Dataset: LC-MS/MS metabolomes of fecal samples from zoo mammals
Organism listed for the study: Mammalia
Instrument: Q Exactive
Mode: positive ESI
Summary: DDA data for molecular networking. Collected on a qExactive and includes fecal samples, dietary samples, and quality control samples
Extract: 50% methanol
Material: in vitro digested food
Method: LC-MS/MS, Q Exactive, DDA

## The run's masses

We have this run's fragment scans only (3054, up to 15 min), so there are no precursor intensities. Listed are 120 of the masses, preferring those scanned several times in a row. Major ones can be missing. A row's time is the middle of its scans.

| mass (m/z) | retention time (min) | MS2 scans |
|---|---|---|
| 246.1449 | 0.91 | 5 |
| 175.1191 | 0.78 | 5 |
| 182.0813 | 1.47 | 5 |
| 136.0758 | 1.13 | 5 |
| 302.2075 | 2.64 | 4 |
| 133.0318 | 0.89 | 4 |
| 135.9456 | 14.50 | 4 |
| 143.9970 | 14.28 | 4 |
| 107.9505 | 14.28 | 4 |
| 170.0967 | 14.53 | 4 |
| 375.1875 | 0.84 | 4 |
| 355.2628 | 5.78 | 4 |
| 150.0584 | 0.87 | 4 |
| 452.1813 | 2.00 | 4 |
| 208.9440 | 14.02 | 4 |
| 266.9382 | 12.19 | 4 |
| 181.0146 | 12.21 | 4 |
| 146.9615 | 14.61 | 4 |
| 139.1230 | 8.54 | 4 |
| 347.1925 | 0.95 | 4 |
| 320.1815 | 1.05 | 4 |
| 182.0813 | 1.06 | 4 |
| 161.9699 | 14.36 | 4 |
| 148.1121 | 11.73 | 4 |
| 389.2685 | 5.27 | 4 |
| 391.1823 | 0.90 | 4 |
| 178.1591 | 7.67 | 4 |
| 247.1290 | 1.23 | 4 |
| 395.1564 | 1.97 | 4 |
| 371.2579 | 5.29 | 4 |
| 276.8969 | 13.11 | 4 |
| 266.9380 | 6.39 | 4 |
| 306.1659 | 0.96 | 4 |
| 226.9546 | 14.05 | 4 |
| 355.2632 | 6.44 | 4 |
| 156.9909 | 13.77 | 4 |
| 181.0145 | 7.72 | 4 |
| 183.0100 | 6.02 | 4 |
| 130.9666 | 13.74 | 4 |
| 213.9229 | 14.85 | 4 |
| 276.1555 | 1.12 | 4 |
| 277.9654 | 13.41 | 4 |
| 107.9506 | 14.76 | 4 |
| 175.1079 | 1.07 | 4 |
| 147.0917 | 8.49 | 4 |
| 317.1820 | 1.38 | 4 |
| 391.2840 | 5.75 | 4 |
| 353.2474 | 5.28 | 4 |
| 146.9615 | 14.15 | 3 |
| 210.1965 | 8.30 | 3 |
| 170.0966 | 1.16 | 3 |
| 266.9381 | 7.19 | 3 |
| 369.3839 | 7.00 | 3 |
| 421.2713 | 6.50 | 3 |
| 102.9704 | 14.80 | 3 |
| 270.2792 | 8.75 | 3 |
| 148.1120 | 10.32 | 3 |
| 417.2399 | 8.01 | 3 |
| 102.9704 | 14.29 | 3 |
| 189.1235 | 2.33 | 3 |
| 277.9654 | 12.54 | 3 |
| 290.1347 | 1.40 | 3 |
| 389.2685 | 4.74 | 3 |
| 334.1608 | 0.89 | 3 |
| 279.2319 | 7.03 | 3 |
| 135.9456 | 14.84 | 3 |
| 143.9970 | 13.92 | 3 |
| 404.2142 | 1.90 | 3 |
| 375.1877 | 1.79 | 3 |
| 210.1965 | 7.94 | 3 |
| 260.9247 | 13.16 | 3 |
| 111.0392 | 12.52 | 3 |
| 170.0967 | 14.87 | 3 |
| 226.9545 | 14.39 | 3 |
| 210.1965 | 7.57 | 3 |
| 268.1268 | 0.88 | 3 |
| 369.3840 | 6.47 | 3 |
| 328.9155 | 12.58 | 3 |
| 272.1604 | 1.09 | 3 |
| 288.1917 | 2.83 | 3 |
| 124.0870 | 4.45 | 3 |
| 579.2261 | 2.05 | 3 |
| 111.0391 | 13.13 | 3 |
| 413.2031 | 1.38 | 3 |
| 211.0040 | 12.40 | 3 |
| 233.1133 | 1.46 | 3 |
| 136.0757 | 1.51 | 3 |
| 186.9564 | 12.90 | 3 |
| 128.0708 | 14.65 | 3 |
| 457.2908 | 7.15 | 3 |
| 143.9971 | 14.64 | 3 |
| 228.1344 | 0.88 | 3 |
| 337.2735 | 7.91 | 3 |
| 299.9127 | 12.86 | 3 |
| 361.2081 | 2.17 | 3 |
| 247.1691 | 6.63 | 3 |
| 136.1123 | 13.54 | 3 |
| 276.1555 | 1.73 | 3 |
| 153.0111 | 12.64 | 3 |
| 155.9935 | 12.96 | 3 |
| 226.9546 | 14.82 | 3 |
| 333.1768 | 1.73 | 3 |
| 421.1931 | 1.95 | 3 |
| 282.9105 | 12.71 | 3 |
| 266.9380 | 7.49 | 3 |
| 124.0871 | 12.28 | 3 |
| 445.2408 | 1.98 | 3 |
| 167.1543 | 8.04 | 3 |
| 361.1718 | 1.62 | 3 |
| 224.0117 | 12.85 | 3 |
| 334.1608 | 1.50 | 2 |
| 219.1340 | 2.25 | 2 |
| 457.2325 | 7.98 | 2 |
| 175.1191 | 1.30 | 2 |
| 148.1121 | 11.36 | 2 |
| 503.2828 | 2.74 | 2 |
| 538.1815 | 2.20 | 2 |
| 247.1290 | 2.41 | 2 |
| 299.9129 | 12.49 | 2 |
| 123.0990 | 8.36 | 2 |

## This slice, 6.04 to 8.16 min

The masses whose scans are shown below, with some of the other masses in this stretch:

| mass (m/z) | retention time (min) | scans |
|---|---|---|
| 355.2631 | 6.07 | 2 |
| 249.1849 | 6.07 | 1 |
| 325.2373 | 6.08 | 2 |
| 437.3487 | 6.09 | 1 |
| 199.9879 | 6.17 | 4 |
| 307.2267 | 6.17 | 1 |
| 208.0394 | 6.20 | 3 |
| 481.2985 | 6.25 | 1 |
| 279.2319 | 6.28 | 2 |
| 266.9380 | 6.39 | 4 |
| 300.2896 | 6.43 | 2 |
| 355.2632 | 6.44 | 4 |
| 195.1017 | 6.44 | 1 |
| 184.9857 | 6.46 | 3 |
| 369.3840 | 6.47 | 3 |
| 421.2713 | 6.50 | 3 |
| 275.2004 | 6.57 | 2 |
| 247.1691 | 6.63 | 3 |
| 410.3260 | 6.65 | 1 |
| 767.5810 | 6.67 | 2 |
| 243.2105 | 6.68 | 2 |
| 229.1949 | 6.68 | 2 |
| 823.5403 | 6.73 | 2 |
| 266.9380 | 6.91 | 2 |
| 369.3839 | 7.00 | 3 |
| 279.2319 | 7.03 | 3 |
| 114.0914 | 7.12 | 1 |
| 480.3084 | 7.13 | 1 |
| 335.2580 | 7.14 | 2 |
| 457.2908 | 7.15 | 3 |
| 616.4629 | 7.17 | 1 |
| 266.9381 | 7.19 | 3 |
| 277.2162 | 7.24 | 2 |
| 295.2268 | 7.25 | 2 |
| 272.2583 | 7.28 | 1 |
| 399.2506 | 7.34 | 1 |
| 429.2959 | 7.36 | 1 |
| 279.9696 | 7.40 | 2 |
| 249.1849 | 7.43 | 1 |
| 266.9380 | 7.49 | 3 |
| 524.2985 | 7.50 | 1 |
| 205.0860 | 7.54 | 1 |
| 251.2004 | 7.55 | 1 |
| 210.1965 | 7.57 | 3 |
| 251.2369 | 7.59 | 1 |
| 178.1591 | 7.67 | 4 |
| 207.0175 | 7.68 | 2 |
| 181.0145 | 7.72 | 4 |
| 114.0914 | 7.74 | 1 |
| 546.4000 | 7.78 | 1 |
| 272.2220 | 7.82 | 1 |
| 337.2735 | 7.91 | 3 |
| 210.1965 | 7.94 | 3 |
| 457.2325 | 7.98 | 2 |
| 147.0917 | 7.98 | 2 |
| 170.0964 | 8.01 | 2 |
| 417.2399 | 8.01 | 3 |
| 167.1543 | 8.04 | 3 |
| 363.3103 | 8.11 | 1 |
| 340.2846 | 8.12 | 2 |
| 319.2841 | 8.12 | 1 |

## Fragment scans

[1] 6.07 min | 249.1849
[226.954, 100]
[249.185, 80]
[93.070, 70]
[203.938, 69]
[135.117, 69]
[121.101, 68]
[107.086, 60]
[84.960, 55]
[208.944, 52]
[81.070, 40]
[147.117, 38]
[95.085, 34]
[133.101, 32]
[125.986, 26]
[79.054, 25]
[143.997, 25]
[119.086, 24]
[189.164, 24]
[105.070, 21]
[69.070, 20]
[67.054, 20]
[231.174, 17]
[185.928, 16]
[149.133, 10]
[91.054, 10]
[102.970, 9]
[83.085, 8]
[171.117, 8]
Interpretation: Best ion formula, uncertain: C16H25O2+.
Peaks: m/z 67.054 C5H7+ | m/z 69.070 C5H9+ | m/z 79.054 C6H7+ | m/z 81.070 C6H9+ | m/z 83.085 C6H11+ | m/z 91.054 C7H7+ | m/z 93.070 C7H9+ | m/z 95.085 C7H11+ | m/z 105.070 C8H9+ | m/z 107.086 C8H11+ | m/z 119.086 C9H11+ | m/z 121.101 C9H13+ | m/z 133.101 C10H13+ | m/z 135.117 C10H15+ | m/z 147.117 C11H15+ | m/z 149.133 C11H17+ | m/z 171.117 C13H15+ | m/z 189.164 C14H21+ | m/z 231.174 C16H23O+ | m/z 249.185 precursor

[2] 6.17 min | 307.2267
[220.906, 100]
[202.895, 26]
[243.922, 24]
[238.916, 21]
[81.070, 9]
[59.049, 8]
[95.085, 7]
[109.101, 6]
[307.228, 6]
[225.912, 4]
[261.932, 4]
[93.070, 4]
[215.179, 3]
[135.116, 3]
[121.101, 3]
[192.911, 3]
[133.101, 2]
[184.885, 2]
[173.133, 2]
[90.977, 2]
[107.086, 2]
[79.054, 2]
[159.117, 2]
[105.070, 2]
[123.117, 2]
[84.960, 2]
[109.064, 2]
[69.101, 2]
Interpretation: Composition C19H31O3+; not identified further. A better scan would help confirm this. Some main peaks are unassigned, so the spectrum may be mixed.

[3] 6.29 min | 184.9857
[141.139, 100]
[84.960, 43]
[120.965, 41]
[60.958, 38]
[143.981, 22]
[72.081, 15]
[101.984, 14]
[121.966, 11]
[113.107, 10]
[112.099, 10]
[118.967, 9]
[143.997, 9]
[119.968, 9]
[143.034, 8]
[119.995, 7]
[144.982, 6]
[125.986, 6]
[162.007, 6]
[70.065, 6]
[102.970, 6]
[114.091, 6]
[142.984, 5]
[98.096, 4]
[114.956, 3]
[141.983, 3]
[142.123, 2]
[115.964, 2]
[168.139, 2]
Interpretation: Reads as inorganic or metal-containing ion.

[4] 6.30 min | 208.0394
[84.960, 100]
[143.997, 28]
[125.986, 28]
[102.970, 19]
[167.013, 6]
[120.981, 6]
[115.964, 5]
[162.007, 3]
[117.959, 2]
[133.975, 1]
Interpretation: Reads as calcium adduct ion (CaC7H10N3O2+).

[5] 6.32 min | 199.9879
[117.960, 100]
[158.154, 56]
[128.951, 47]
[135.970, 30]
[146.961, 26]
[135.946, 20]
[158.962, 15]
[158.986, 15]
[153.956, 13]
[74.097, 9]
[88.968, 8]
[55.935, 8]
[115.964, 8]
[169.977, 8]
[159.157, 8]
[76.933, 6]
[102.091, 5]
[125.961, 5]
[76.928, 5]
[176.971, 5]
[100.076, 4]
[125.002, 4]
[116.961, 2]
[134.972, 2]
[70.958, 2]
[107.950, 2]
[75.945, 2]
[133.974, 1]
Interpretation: Reads as inorganic or metal-containing ion.

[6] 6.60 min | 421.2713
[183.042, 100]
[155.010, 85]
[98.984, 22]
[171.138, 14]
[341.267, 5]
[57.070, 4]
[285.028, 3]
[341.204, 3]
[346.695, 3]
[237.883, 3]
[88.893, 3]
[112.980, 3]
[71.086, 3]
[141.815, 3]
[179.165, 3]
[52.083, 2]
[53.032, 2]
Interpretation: Best ion formula, uncertain: C21H42O6P+.
Peaks: m/z 98.984 H4O4P+ | m/z 155.010 C3H8O5P+ | m/z 171.138 C10H19O2+ | m/z 183.042 C5H12O5P+

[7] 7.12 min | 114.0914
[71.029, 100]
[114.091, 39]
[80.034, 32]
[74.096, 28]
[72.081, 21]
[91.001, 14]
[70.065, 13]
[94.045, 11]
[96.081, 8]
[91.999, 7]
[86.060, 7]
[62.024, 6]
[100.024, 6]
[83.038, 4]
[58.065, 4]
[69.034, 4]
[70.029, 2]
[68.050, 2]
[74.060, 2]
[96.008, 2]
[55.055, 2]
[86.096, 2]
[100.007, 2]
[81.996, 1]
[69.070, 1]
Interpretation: Composition C6H12NO+; not identified further. Some main peaks are unassigned, so the spectrum may be mixed.

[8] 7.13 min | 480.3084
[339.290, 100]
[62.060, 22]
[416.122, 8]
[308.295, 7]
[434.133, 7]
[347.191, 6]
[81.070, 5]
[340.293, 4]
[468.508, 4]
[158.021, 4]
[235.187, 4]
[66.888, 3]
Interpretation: Fragments are those of a lysophosphatidylethanolamine. Mass fits LPE 18:1, C23H46NO7P, as [M+H]+. The chain is known only by its carbons and double bonds.
Peaks: m/z 62.060 C2H8NO+ | m/z 81.070 C6H9+ | m/z 308.295 C20H38NO+ | m/z 339.290 C21H39O3+

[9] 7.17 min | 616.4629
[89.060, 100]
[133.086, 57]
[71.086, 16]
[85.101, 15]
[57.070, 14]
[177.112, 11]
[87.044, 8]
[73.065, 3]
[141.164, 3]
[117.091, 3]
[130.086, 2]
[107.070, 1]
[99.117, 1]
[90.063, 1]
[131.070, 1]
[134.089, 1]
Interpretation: Ion C30H66NO11+, likely [M+NH4]+ of C30H62O11; structure open.
Peaks: m/z 57.070 C4H9+ | m/z 71.086 C5H11+ | m/z 85.101 C6H13+ | m/z 87.044 C4H7O2+ | m/z 89.060 C4H9O2+ | m/z 133.086 C6H13O3+ | m/z 177.112 C8H17O4+
Structure candidates for C30H62O11 [M+NH4]+, most likely first: 46% CCCCCCCCCCOCCOCCOCCOCCOCCOCCOCCOCCOCCOCCO | 54% something else

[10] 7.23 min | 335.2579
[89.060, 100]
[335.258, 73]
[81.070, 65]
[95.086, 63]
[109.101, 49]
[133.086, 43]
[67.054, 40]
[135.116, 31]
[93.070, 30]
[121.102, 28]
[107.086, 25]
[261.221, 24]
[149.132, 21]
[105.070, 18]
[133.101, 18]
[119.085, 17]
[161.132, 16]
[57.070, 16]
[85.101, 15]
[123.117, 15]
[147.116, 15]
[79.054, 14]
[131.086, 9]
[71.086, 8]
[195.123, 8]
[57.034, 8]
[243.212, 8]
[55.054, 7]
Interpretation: Composition C21H35O3+; not identified further.
Peaks: m/z 55.054 C4H7+ | m/z 57.034 C3H5O+ | m/z 57.070 C4H9+ | m/z 67.054 C5H7+ | m/z 71.086 C5H11+ | m/z 79.054 C6H7+ | m/z 81.070 C6H9+ | m/z 85.101 C6H13+ | m/z 93.070 C7H9+ | m/z 95.086 C7H11+ | m/z 105.070 C8H9+ | m/z 107.086 C8H11+ | m/z 109.101 C8H13+ | m/z 119.085 C9H11+ | m/z 121.102 C9H13+ | m/z 123.117 C9H15+ | m/z 131.086 C10H11+ | m/z 133.101 C10H13+ | m/z 135.116 C10H15+ | m/z 147.116 C11H15+ | m/z 149.132 C11H17+ | m/z 161.132 C12H17+ | m/z 261.221 C18H29O+ | m/z 335.258 precursor

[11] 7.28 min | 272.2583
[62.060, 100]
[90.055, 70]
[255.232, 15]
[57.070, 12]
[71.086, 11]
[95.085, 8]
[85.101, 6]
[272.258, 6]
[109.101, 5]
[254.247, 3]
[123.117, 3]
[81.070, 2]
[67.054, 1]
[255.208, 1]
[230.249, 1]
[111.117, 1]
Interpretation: [M+H]+ of NAE 14:0, C16H33NO2 (rule-based lipid annotation). The spectrum gives chain length, not branching or attachment site.
Peaks: m/z 57.070 C4H9+ | m/z 62.060 C2H8NO+ | m/z 71.086 C5H11+ | m/z 85.101 C6H13+ | m/z 90.055 C3H8NO2+ | m/z 95.085 C7H11+ | m/z 109.101 C8H13+ | m/z 255.232 C16H31O2+ | m/z 272.258 precursor

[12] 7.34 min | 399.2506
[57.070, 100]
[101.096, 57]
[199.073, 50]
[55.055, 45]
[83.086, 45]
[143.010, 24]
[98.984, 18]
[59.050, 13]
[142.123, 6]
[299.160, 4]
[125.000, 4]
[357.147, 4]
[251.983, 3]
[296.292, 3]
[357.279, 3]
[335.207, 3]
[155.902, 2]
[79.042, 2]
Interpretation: Level 2: Tri(butoxyethyl)phosphate | C18H39O7P | [M+H]+ | CCCCOCCOP(=O)(OCCOCCCC)OCCOCCCC No standard was run, so an isomer is possible.
Peaks: m/z 55.055 C4H7+ | m/z 57.070 C4H9+ | m/z 59.050 C3H7O+ | m/z 83.086 C6H11+ | m/z 98.984 H4O4P+ | m/z 101.096 C6H13O+ | m/z 125.000 C2H6O4P+ | m/z 143.010 C2H8O5P+ | m/z 199.073 C6H16O5P+

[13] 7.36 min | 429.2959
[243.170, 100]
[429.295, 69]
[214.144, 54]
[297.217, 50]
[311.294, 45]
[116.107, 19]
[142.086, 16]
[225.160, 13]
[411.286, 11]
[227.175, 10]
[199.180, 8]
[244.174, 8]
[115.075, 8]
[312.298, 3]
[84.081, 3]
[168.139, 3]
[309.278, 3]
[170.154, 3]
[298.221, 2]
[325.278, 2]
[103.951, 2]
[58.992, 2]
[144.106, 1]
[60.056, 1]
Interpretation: Ion C22H41N2O6+, likely [M+H]+ of C22H40N2O6; structure open.
Peaks: m/z 115.075 C6H11O2+ | m/z 116.107 C6H14NO+ | m/z 142.086 C7H12NO2+ | m/z 199.180 C11H23N2O+ | m/z 214.144 C11H20NO3+ | m/z 225.160 C12H21N2O2+ | m/z 227.175 C12H23N2O2+ | m/z 243.170 C12H23N2O3+ | m/z 297.217 C16H29N2O3+ | m/z 311.294 C20H39O2+ | m/z 411.286 C22H39N2O5+ | m/z 429.295 precursor

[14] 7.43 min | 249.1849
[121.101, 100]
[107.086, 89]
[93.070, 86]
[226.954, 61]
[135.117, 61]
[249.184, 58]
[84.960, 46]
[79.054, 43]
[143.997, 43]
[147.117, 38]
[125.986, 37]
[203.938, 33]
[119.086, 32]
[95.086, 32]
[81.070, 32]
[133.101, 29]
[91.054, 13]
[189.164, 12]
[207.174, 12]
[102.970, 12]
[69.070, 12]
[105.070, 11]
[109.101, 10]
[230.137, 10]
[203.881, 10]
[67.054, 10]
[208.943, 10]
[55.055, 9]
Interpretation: Composition C16H25O2+; not identified further.
Peaks: m/z 55.055 C4H7+ | m/z 67.054 C5H7+ | m/z 69.070 C5H9+ | m/z 79.054 C6H7+ | m/z 81.070 C6H9+ | m/z 91.054 C7H7+ | m/z 93.070 C7H9+ | m/z 95.086 C7H11+ | m/z 105.070 C8H9+ | m/z 107.086 C8H11+ | m/z 109.101 C8H13+ | m/z 119.086 C9H11+ | m/z 121.101 C9H13+ | m/z 133.101 C10H13+ | m/z 135.117 C10H15+ | m/z 147.117 C11H15+ | m/z 189.164 C14H21+ | m/z 207.174 C14H23O+ | m/z 249.184 precursor

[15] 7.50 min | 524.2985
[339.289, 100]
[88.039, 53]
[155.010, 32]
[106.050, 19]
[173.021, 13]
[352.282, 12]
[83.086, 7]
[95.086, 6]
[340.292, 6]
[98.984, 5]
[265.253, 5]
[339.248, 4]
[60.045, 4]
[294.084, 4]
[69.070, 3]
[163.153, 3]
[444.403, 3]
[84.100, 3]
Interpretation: [M+H]+ of C24H46NO9P. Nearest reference: LPS 18:1; the fit is partial.
Peaks: m/z 83.086 C6H11+ | m/z 88.039 C3H6NO2+ | m/z 106.050 C3H8NO3+ | m/z 155.010 C3H8O5P+ | m/z 173.021 C3H10O6P+ | m/z 265.253 C18H33O+ | m/z 339.289 C21H39O3+

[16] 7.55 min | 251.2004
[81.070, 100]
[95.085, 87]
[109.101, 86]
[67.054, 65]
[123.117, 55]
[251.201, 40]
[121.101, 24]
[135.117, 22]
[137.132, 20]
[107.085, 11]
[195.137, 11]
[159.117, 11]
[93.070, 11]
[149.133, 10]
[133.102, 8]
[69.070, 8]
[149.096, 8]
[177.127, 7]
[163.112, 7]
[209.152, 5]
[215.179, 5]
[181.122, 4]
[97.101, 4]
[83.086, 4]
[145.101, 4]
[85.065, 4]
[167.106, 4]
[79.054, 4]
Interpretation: Composition C16H27O2+; not identified further. Likely class: Fatty Acyls.
Peaks: m/z 67.054 C5H7+ | m/z 69.070 C5H9+ | m/z 81.070 C6H9+ | m/z 93.070 C7H9+ | m/z 95.085 C7H11+ | m/z 97.101 C7H13+ | m/z 107.085 C8H11+ | m/z 109.101 C8H13+ | m/z 121.101 C9H13+ | m/z 123.117 C9H15+ | m/z 133.102 C10H13+ | m/z 135.117 C10H15+ | m/z 137.132 C10H17+ | m/z 149.096 C10H13O+ | m/z 149.133 C11H17+ | m/z 163.112 C11H15O+ | m/z 177.127 C12H17O+ | m/z 181.122 C11H17O2+ | m/z 195.137 C12H19O2+ | m/z 215.179 C16H23+ | m/z 251.201 precursor

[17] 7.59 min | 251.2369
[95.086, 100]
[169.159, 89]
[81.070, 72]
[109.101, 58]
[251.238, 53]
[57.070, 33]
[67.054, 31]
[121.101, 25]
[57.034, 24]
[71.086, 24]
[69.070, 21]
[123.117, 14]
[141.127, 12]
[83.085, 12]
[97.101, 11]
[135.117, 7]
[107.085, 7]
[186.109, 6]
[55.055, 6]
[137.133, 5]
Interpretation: Composition C17H31O+; not identified further. Likely class: Organooxygen compounds.
Peaks: m/z 55.055 C4H7+ | m/z 57.034 C3H5O+ | m/z 57.070 C4H9+ | m/z 67.054 C5H7+ | m/z 69.070 C5H9+ | m/z 71.086 C5H11+ | m/z 81.070 C6H9+ | m/z 83.085 C6H11+ | m/z 95.086 C7H11+ | m/z 97.101 C7H13+ | m/z 107.085 C8H11+ | m/z 109.101 C8H13+ | m/z 121.101 C9H13+ | m/z 123.117 C9H15+ | m/z 135.117 C10H15+ | m/z 137.133 C10H17+ | m/z 141.127 C9H17O+ | m/z 169.159 C11H21O+ | m/z 251.238 precursor

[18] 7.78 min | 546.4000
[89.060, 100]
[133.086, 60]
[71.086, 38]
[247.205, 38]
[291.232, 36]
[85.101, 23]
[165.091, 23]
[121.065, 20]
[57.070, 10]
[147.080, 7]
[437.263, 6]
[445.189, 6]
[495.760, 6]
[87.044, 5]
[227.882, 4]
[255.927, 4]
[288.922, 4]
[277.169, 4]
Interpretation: Ion C29H56NO8+, likely [M+NH4]+ of C29H52O8; structure open.
Peaks: m/z 57.070 C4H9+ | m/z 71.086 C5H11+ | m/z 85.101 C6H13+ | m/z 87.044 C4H7O2+ | m/z 121.065 C8H9O+ | m/z 147.080 C10H11O+ | m/z 165.091 C10H13O2+ | m/z 247.205 C17H27O+ | m/z 291.232 C19H31O2+
Structure candidates for C29H52O8 [M+NH4]+, most likely first: 49% CCCCCCCCCc1ccc(OCCOCCOCCOCCOCCOCCOCCO)cc1 | 6% CCCCCCC(C)(C)c1ccc(OCCOCCOCCOCCOCCOCCOCCO)cc1 | 5% CCC(C)CCC(CC)c1ccc(OCCOCCOCCOCCOCCOCCOCCO)cc1 | 3% CC(C)CCCCCCc1ccc(OCCOCCOCCOCCOCCOCCOCCO)cc1 | 37% something else

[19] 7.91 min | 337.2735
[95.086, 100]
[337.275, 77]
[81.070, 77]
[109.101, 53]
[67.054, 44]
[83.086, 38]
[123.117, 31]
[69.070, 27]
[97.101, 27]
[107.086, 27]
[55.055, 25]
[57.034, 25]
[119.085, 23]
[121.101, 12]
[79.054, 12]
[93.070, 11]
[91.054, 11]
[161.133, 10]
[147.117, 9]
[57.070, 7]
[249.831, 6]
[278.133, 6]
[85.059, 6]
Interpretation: Composition C21H37O3+; not identified further.
Peaks: m/z 55.055 C4H7+ | m/z 57.034 C3H5O+ | m/z 57.070 C4H9+ | m/z 67.054 C5H7+ | m/z 69.070 C5H9+ | m/z 79.054 C6H7+ | m/z 81.070 C6H9+ | m/z 83.086 C6H11+ | m/z 91.054 C7H7+ | m/z 93.070 C7H9+ | m/z 95.086 C7H11+ | m/z 97.101 C7H13+ | m/z 107.086 C8H11+ | m/z 109.101 C8H13+ | m/z 119.085 C9H11+ | m/z 121.101 C9H13+ | m/z 123.117 C9H15+ | m/z 147.117 C11H15+ | m/z 161.133 C12H17+ | m/z 337.275 precursor

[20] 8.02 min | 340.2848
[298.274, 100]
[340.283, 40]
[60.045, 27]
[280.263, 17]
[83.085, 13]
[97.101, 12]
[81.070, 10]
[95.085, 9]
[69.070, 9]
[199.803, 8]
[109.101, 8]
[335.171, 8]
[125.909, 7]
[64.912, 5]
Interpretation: Composition C20H38NO3+; not identified further.
Peaks: m/z 60.045 C2H6NO+ | m/z 69.070 C5H9+ | m/z 81.070 C6H9+ | m/z 83.085 C6H11+ | m/z 95.085 C7H11+ | m/z 97.101 C7H13+ | m/z 109.101 C8H13+ | m/z 280.263 C18H34NO+ | m/z 298.274 C18H36NO2+ | m/z 340.283 precursor

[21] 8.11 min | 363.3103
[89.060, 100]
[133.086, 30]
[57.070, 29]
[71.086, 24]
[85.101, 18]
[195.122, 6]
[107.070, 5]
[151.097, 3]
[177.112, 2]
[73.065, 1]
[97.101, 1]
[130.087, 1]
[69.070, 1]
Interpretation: C20H42O5, seen as [M+H]+. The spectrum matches 3,6,9,12-Tetraoxatetracosan-1-ol, CCCCCCCCCCCCOCCOCCOCCOCCO (MSI level 2). The spectrum does not place double bonds or branches.
Peaks: m/z 57.070 C4H9+ | m/z 69.070 C5H9+ | m/z 71.086 C5H11+ | m/z 73.065 C4H9O+ | m/z 85.101 C6H13+ | m/z 97.101 C7H13+ | m/z 107.070 C4H11O3+ | m/z 151.097 C6H15O4+ | m/z 195.122 C8H19O5+

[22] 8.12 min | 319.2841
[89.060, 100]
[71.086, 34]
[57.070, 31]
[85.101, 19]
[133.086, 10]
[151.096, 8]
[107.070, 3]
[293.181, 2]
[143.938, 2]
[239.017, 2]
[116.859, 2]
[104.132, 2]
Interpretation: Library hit: Triethylene Glycol Monododecyl Ether; C18H38O4; [M+H]+; CCCCCCCCCCCCOCCOCCOCCO. Chain isomers are possible.
Peaks: m/z 57.070 C4H9+ | m/z 71.086 C5H11+ | m/z 85.101 C6H13+ | m/z 107.070 C4H11O3+ | m/z 151.096 C6H15O4+

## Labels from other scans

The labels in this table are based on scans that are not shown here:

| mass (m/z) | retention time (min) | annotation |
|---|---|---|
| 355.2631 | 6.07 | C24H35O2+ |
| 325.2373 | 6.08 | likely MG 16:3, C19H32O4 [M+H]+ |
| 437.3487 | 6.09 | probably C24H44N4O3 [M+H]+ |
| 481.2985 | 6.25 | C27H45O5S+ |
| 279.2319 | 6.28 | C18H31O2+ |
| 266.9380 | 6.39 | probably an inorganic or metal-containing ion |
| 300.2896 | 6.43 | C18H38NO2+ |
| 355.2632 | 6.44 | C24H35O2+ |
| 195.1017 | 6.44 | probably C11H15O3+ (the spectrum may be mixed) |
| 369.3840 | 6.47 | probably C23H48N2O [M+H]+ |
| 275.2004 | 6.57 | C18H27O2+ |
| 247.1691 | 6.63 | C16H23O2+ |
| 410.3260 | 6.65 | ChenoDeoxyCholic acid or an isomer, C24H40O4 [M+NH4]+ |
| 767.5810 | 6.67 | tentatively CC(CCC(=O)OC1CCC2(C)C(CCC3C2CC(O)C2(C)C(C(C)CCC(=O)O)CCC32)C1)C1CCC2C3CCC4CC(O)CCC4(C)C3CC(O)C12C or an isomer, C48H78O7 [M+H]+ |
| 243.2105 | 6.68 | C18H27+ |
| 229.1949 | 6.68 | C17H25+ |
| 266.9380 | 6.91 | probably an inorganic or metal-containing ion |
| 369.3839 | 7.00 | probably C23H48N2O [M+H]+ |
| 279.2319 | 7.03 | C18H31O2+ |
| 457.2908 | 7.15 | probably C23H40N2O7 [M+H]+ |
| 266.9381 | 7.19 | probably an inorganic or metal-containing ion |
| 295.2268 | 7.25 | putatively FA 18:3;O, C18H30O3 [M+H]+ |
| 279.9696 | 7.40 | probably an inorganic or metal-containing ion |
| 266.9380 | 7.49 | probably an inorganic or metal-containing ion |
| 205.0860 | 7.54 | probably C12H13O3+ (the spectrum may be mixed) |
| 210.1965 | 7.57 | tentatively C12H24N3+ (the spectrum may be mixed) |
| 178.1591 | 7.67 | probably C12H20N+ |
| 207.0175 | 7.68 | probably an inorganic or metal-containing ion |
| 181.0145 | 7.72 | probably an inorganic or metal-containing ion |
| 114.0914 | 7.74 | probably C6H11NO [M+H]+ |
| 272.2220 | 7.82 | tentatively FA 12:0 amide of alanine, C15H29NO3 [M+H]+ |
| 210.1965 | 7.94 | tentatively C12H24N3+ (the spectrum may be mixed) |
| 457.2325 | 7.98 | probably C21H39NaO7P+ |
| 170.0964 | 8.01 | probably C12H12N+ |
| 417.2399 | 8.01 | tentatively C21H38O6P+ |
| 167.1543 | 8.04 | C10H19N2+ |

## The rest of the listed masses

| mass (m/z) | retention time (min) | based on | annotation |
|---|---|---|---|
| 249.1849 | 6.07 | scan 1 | tentatively C16H25O2+ |
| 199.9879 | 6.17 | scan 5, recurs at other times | probably an inorganic or metal-containing ion (perhaps background, or a peak's tail) |
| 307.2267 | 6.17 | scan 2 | probably C19H31O3+ (the spectrum may be mixed) |
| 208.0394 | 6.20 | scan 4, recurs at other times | probably a calcium adduct ion (perhaps background, or a peak's tail) |
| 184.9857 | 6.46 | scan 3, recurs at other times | probably an inorganic or metal-containing ion (perhaps background, or a peak's tail) |
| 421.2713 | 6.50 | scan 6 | tentatively C21H42O6P+ |
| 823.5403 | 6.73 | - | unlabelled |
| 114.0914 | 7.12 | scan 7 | probably C6H12NO+ (the spectrum may be mixed) |
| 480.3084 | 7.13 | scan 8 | LPE 18:1, C23H46NO7P [M+H]+ |
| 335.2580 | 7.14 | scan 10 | C21H35O3+ |
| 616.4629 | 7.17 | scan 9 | probably C30H62O11 [M+NH4]+, in a PEG-type series, so probably a contaminant |
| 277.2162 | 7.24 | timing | probably [M+H-H2O]+ of the molecule that gives 295.2268 (putatively FA 18:3;O) |
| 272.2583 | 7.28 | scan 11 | NAE 14:0, C16H33NO2 [M+H]+ |
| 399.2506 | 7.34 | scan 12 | putatively Tri(butoxyethyl)phosphate, C18H39O7P [M+H]+, usually a lab contaminant |
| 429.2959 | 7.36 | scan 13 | probably C22H40N2O6 [M+H]+ |
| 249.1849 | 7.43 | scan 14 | C16H25O2+ |
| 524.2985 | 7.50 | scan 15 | tentatively LPS 18:1 or an isomer, C24H46NO9P [M+H]+ |
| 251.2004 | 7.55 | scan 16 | C16H27O2+ |
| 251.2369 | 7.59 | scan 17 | C17H31O+ |
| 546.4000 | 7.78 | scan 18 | probably C29H52O8 [M+NH4]+ |
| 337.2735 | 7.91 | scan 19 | C21H37O3+ |
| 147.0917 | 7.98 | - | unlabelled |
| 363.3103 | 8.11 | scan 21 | putatively 3,6,9,12-Tetraoxatetracosan-1-ol or an isomer, C20H42O5 [M+H]+, usually a lab contaminant |
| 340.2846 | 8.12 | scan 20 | C20H38NO3+ |
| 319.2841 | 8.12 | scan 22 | putatively Triethylene Glycol Monododecyl Ether or an isomer, C18H38O4 [M+H]+, usually a lab contaminant |

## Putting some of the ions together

- At 7.25 min, 2 masses probably come from one molecule, putatively FA 18:3;O (C18H30O3): 295.2268 [M+H]+ and 277.2162 [M+H-H2O]+.